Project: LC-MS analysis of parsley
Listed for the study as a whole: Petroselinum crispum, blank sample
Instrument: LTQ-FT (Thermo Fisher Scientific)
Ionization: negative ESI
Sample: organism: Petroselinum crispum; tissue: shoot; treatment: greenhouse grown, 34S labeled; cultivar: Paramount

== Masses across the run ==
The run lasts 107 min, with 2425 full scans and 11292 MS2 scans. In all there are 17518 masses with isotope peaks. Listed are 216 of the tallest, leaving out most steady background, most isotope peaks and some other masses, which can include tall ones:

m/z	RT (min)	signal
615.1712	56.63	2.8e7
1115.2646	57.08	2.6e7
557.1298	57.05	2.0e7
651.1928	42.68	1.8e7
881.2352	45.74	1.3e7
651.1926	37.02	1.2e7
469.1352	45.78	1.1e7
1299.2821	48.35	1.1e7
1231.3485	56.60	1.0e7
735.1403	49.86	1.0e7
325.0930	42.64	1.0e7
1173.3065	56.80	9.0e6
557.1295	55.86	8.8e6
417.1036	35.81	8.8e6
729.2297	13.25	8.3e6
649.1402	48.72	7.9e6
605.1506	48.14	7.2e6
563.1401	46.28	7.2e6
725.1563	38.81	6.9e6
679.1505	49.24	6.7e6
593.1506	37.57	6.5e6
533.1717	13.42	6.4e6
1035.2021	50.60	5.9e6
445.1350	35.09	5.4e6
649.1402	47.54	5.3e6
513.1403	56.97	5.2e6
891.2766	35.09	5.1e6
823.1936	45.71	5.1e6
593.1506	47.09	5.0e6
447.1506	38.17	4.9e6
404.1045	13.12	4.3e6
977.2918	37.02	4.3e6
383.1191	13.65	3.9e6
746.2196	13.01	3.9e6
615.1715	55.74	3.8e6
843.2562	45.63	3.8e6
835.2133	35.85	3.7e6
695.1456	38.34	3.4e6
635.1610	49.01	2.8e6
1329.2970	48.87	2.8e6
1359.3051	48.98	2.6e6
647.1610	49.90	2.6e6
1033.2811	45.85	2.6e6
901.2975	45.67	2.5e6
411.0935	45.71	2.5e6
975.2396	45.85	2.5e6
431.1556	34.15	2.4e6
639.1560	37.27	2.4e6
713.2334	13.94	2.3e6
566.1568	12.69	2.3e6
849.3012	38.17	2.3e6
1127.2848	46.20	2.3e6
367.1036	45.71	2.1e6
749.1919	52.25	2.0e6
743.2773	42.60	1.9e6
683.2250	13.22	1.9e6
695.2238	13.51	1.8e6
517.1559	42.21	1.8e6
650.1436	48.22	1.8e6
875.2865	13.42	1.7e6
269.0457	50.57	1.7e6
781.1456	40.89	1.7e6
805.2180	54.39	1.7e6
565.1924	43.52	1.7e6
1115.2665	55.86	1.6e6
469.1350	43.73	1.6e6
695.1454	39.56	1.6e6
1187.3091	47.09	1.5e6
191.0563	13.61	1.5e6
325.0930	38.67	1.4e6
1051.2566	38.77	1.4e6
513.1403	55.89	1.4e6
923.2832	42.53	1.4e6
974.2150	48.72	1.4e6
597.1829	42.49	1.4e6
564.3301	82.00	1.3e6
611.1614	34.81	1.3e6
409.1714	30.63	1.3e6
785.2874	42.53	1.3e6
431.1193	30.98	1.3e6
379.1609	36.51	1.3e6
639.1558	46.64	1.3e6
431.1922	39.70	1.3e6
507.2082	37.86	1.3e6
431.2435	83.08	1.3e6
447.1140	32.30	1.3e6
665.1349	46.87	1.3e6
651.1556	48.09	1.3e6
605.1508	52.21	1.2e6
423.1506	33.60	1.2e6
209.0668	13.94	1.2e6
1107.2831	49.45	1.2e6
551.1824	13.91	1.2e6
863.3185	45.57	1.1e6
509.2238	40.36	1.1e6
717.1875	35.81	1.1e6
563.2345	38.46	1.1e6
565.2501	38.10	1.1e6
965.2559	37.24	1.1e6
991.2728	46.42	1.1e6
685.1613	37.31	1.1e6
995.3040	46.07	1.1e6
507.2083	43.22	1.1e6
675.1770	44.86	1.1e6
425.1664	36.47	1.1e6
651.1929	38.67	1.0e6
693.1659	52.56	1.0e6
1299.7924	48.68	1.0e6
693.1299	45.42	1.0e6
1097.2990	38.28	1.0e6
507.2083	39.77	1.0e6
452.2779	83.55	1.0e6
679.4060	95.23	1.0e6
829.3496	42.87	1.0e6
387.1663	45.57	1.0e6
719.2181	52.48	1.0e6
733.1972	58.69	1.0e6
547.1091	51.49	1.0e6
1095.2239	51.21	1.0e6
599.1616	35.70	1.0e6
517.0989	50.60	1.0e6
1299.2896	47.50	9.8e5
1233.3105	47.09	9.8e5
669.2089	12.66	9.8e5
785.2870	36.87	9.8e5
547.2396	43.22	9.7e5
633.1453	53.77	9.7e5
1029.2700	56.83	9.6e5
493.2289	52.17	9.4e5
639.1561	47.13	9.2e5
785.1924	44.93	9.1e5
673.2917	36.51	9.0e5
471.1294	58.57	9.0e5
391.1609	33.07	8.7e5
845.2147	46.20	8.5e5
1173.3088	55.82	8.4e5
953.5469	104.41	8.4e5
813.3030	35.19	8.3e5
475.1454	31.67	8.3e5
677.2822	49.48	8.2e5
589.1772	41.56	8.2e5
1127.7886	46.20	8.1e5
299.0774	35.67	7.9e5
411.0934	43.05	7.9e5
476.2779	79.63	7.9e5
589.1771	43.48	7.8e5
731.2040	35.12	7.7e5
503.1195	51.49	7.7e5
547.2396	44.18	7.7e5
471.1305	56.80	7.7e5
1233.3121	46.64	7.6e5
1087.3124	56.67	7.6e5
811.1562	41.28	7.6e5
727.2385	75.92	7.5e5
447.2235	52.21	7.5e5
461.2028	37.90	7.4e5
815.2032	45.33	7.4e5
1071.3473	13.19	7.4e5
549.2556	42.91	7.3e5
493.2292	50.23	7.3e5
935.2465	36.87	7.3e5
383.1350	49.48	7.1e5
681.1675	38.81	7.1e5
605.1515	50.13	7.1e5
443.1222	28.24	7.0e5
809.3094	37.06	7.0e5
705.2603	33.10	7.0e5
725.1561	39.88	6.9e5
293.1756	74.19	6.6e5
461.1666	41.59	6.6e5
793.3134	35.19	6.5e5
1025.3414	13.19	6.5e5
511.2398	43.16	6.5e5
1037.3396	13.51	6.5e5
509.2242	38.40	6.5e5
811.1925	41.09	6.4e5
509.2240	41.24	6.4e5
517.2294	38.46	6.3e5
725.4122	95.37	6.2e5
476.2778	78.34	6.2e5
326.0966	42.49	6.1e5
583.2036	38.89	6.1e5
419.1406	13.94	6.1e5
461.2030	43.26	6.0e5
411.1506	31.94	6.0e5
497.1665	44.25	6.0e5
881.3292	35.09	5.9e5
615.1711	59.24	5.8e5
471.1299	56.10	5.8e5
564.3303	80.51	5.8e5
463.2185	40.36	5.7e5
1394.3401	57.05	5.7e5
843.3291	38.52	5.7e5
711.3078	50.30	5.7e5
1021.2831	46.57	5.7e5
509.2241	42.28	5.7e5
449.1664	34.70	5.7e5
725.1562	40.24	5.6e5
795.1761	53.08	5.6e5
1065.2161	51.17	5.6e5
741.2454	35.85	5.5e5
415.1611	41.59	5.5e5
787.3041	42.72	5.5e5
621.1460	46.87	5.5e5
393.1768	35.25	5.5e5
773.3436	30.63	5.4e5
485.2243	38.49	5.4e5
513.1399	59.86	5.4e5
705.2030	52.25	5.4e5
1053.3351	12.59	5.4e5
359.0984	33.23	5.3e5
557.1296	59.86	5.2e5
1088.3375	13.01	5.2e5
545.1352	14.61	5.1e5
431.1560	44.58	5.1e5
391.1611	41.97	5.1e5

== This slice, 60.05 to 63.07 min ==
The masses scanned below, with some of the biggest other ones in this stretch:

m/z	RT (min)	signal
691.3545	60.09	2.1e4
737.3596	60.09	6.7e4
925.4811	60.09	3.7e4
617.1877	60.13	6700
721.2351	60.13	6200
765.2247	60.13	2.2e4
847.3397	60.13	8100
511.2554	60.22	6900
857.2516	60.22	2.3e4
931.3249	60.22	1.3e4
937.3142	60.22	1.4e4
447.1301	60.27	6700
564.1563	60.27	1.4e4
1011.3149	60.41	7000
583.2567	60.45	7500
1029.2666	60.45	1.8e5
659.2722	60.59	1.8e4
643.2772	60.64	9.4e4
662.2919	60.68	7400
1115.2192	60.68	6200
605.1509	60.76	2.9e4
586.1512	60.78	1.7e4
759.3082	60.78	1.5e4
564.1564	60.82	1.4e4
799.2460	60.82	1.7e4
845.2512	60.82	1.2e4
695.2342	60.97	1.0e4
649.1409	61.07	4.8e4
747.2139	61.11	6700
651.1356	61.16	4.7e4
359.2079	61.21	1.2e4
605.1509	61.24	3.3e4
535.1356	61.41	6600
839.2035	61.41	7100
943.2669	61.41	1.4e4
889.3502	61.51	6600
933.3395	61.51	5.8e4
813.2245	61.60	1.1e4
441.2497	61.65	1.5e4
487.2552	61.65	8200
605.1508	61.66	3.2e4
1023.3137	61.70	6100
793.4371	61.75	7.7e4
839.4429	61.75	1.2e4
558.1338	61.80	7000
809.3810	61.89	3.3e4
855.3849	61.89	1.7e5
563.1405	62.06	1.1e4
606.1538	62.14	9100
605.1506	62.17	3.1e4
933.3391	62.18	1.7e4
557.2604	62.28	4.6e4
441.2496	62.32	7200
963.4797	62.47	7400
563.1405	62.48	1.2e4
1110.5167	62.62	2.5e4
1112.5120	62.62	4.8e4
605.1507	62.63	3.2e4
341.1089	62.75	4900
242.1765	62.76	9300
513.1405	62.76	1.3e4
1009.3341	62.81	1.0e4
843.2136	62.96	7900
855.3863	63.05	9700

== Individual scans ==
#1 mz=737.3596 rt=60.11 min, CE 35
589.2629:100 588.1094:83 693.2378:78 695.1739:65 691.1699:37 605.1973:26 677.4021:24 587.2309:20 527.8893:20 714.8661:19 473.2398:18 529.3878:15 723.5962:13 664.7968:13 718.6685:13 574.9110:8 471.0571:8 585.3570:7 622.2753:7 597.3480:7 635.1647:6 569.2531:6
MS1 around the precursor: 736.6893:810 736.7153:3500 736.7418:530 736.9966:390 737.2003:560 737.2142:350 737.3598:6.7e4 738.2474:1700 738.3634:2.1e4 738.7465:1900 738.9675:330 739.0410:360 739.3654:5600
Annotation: Ion formula probably C34H57O17-. Some main peaks are unassigned, so the spectrum may be mixed.

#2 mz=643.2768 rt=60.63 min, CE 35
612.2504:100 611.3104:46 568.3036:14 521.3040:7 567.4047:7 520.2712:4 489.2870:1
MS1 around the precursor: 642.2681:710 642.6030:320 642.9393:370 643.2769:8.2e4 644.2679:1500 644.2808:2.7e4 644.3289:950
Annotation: Ion formula probably C35H39N4O8-. A better scan would help confirm this.

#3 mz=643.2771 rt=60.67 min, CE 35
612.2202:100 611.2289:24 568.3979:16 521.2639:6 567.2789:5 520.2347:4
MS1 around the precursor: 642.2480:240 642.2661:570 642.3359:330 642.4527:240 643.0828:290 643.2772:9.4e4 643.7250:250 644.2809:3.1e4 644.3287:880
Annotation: Ion formula probably C35H39N4O8-.

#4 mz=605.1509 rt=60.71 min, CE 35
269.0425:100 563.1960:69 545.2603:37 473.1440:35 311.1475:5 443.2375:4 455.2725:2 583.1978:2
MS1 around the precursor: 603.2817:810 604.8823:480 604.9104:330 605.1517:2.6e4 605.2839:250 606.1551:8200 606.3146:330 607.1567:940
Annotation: The ion is C28H29O15-. A better scan would help confirm this. Some main peaks are unassigned, so the spectrum may be mixed.

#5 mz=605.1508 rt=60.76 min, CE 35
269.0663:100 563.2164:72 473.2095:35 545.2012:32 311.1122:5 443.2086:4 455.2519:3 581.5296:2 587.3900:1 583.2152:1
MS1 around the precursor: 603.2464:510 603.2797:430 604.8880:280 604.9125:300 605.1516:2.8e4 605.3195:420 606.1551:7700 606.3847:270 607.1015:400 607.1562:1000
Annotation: The ion is C28H29O15-. A better scan would help confirm this. Some main peaks are unassigned, so the spectrum may be mixed.

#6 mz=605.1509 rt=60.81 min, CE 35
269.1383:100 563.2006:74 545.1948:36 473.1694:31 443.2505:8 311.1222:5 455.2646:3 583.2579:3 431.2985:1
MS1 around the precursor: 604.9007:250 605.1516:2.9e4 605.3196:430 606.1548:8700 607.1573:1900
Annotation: The ion is C28H29O15-. A better scan would help confirm this. Some main peaks are unassigned, so the spectrum may be mixed.

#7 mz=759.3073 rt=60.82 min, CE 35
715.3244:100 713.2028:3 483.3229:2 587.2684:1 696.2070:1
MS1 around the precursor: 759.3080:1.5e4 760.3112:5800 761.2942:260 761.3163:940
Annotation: Candidate ion formulas, none certain: C39H53O11P2- 0.32; C28H56O21P- 0.20. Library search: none.

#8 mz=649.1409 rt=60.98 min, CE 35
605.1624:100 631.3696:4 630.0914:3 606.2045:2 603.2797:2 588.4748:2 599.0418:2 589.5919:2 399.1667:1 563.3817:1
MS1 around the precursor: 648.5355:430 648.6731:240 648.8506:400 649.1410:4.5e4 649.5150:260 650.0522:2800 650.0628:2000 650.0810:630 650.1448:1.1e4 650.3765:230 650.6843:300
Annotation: Candidate ion formulas, none certain: C21H35N2O17P2- 0.18. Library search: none.

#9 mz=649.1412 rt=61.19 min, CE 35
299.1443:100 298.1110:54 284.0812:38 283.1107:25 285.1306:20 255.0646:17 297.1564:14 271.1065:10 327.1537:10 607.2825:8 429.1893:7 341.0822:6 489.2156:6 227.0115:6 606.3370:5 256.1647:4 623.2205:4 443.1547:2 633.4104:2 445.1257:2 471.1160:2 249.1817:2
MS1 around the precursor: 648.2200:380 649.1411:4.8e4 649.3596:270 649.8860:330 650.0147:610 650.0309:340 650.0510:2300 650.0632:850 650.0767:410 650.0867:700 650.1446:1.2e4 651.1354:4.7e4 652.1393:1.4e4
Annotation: Candidate ion formulas, none certain: C33H30ClN2O8S- 0.12. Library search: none.

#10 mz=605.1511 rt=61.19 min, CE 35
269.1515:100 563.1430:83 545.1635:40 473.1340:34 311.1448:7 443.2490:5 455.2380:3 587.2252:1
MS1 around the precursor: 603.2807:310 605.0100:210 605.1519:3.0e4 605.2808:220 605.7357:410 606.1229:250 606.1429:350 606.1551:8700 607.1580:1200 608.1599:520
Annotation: Ion formula probably C28H29O15-. A better scan would help confirm this.

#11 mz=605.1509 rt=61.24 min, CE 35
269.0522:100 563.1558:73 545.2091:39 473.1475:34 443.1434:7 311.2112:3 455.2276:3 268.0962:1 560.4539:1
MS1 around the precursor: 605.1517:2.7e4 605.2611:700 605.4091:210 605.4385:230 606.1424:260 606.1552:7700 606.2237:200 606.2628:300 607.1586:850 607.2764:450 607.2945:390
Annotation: Ion formula probably C28H29O15-.
Peaks:
269.0522: C8H13O10-
473.1475: C24H25O10-

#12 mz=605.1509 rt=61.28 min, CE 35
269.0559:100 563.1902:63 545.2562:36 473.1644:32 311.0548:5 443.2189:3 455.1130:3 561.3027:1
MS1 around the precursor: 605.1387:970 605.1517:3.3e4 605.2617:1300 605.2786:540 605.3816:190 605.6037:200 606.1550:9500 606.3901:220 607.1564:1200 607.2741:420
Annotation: Ion formula probably C28H29O15-. A better scan would help confirm this. Some main peaks are unassigned, so the spectrum may be mixed.

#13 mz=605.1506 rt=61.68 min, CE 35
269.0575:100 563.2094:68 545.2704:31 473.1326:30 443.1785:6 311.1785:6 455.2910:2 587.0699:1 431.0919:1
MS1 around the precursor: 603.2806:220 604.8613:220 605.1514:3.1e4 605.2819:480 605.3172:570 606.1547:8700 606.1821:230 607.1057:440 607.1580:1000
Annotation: The ion is C28H29O15-. A better scan would help confirm this. Some main peaks are unassigned, so the spectrum may be mixed.

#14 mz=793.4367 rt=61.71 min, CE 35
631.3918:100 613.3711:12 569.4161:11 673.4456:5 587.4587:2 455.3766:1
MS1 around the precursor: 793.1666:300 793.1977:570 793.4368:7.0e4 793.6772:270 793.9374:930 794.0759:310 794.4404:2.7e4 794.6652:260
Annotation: The ion is C42H65O14-. A better scan would help confirm this.

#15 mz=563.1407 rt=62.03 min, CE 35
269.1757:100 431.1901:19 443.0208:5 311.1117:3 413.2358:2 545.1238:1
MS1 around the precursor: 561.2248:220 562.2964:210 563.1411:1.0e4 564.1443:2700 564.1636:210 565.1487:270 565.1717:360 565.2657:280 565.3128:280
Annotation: The ion is C26H27O14-. A better scan would help confirm this.

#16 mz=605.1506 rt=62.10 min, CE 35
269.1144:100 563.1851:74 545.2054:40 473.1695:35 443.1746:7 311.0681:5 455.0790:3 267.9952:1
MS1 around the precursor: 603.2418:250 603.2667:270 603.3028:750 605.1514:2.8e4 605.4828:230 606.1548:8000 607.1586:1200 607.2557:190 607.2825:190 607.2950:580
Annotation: Ion formula probably C28H29O15-. A better scan would help confirm this. Some main peaks are unassigned, so the spectrum may be mixed.

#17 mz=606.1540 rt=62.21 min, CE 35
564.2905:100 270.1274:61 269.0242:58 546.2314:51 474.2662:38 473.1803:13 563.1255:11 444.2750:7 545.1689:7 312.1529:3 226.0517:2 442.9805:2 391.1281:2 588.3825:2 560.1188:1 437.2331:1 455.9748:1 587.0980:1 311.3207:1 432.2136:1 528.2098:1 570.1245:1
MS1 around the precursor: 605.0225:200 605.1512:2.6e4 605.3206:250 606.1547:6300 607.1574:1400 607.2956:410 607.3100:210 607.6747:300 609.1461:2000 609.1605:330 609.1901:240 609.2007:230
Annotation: The ion is C28H29O15-. What was isolated is the M+1 isotope of that ion.

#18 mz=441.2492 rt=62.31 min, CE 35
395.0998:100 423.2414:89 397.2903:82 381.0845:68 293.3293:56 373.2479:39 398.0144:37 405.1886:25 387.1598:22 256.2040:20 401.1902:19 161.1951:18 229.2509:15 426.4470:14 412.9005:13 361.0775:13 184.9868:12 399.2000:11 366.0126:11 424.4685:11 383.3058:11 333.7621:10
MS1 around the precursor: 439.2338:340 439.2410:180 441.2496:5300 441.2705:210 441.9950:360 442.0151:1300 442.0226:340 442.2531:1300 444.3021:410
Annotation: Ion formula probably C23H37O8-. Some main peaks are unassigned, so the spectrum may be mixed.

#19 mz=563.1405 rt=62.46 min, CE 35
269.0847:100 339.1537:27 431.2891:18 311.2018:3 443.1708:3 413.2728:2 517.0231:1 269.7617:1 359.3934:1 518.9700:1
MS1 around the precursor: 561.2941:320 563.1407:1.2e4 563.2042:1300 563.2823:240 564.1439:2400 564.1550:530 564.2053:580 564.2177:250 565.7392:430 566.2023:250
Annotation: The ion is C26H27O14-. A better scan would help confirm this. Some main peaks are unassigned, so the spectrum may be mixed.

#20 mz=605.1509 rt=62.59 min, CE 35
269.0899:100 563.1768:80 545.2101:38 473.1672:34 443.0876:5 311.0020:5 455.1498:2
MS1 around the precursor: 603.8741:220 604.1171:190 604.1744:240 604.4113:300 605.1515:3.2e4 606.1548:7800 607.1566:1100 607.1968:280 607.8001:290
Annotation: The ion is C28H29O15-. A better scan would help confirm this. Some main peaks are unassigned, so the spectrum may be mixed.

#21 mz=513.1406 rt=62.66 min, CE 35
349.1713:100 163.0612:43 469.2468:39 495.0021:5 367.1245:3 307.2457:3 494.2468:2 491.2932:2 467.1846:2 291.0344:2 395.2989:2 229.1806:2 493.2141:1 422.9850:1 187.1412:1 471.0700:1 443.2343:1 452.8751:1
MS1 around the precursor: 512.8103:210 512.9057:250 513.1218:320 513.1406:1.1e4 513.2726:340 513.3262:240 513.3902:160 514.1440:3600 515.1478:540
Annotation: The ion is C26H25O11-. A better scan would help confirm this. Some main peaks are unassigned, so the spectrum may be mixed.

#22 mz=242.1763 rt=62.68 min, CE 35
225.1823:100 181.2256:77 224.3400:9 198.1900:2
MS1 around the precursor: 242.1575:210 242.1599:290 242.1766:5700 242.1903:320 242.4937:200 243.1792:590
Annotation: The ion is C13H24NO3-. A better scan would help confirm this. Some main peaks are unassigned, so the spectrum may be mixed.

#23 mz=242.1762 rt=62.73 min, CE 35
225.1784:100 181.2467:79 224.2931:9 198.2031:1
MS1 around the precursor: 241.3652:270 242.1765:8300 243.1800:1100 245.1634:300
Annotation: The ion is C13H24NO3-. A better scan would help confirm this. Some main peaks are unassigned, so the spectrum may be mixed.

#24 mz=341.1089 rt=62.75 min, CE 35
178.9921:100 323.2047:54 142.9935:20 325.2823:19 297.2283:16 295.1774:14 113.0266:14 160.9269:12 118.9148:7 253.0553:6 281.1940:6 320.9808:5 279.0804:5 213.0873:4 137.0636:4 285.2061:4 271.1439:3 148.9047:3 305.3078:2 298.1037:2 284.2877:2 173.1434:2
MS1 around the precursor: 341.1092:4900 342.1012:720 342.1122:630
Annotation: Ion formula probably C12H21O11-. Some main peaks are unassigned, so the spectrum may be mixed.

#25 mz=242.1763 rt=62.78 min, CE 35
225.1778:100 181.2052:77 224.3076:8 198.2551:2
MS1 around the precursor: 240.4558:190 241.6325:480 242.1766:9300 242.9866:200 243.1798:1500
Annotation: The ion is C13H24NO3-. A better scan would help confirm this. Some main peaks are unassigned, so the spectrum may be mixed.

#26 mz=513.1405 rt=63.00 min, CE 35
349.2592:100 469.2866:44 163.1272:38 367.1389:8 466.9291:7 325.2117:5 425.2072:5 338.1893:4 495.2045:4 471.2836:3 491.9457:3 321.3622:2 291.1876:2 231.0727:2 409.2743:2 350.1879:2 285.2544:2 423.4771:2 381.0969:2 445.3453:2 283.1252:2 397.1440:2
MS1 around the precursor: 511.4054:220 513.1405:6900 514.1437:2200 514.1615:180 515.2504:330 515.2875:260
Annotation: The ion is C26H25O11-. A better scan would help confirm this. Some main peaks are unassigned, so the spectrum may be mixed.

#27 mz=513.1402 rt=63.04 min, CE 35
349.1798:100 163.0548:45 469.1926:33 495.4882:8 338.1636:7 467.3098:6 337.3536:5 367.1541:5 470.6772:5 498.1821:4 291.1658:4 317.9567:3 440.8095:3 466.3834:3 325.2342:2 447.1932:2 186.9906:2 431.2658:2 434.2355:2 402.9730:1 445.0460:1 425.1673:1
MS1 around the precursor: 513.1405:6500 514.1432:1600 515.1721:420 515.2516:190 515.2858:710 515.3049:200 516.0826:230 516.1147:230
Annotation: Ion C26H25O11-, likely [M-H]- of C26H26O11; structure open. A better scan would help confirm this.
Peaks:
163.0548: C13H7-
367.1541: C22H23O5-

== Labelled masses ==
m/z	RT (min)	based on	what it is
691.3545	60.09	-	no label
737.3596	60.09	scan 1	tentatively C34H57O17- (the spectrum may be mixed)
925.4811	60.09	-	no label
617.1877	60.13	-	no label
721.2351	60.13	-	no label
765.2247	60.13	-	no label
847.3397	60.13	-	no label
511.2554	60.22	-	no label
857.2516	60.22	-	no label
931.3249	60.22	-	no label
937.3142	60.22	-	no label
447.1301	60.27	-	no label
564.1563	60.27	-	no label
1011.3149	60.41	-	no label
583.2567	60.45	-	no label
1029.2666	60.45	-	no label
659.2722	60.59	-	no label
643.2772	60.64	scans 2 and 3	tentatively C35H39N4O8-
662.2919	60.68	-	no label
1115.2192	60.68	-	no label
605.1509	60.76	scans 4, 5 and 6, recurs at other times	probably C28H29O15- (the spectrum may be mixed) (perhaps background, or a peak's tail)
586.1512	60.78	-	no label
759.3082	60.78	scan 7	no label
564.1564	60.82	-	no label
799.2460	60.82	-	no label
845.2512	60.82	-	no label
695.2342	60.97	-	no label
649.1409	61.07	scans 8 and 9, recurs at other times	no label (perhaps background, or a peak's tail)
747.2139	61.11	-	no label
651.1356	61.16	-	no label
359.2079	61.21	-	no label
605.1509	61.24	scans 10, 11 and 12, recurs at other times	tentatively C28H29O15- (perhaps background, or a peak's tail)
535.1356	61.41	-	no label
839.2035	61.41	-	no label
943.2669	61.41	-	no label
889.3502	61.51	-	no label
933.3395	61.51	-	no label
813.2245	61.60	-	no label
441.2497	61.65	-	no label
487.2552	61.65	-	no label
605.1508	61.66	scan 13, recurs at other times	probably C28H29O15- (the spectrum may be mixed) (perhaps background, or a peak's tail)
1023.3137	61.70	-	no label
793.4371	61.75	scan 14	probably C42H65O14-
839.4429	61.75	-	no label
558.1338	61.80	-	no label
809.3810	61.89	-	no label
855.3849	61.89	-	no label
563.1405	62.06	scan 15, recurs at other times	probably C26H27O14- (perhaps background, or a peak's tail)
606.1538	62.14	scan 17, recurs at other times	perhaps an isotope peak of C28H29O15- (perhaps background, or a peak's tail)
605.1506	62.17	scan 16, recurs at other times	tentatively C28H29O15- (the spectrum may be mixed) (perhaps background, or a peak's tail)
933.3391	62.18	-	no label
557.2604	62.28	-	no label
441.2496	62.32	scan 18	tentatively C23H37O8- (the spectrum may be mixed)
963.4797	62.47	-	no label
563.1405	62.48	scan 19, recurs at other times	probably C26H27O14- (the spectrum may be mixed) (perhaps background, or a peak's tail)
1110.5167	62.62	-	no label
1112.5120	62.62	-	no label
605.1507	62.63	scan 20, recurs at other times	probably C28H29O15- (the spectrum may be mixed) (perhaps background, or a peak's tail)
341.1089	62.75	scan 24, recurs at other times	tentatively C12H21O11- (the spectrum may be mixed) (perhaps background, or a peak's tail)
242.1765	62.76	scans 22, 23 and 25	probably C13H24NO3- (the spectrum may be mixed)
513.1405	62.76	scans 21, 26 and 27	probably C26H26O11 [M-H]-
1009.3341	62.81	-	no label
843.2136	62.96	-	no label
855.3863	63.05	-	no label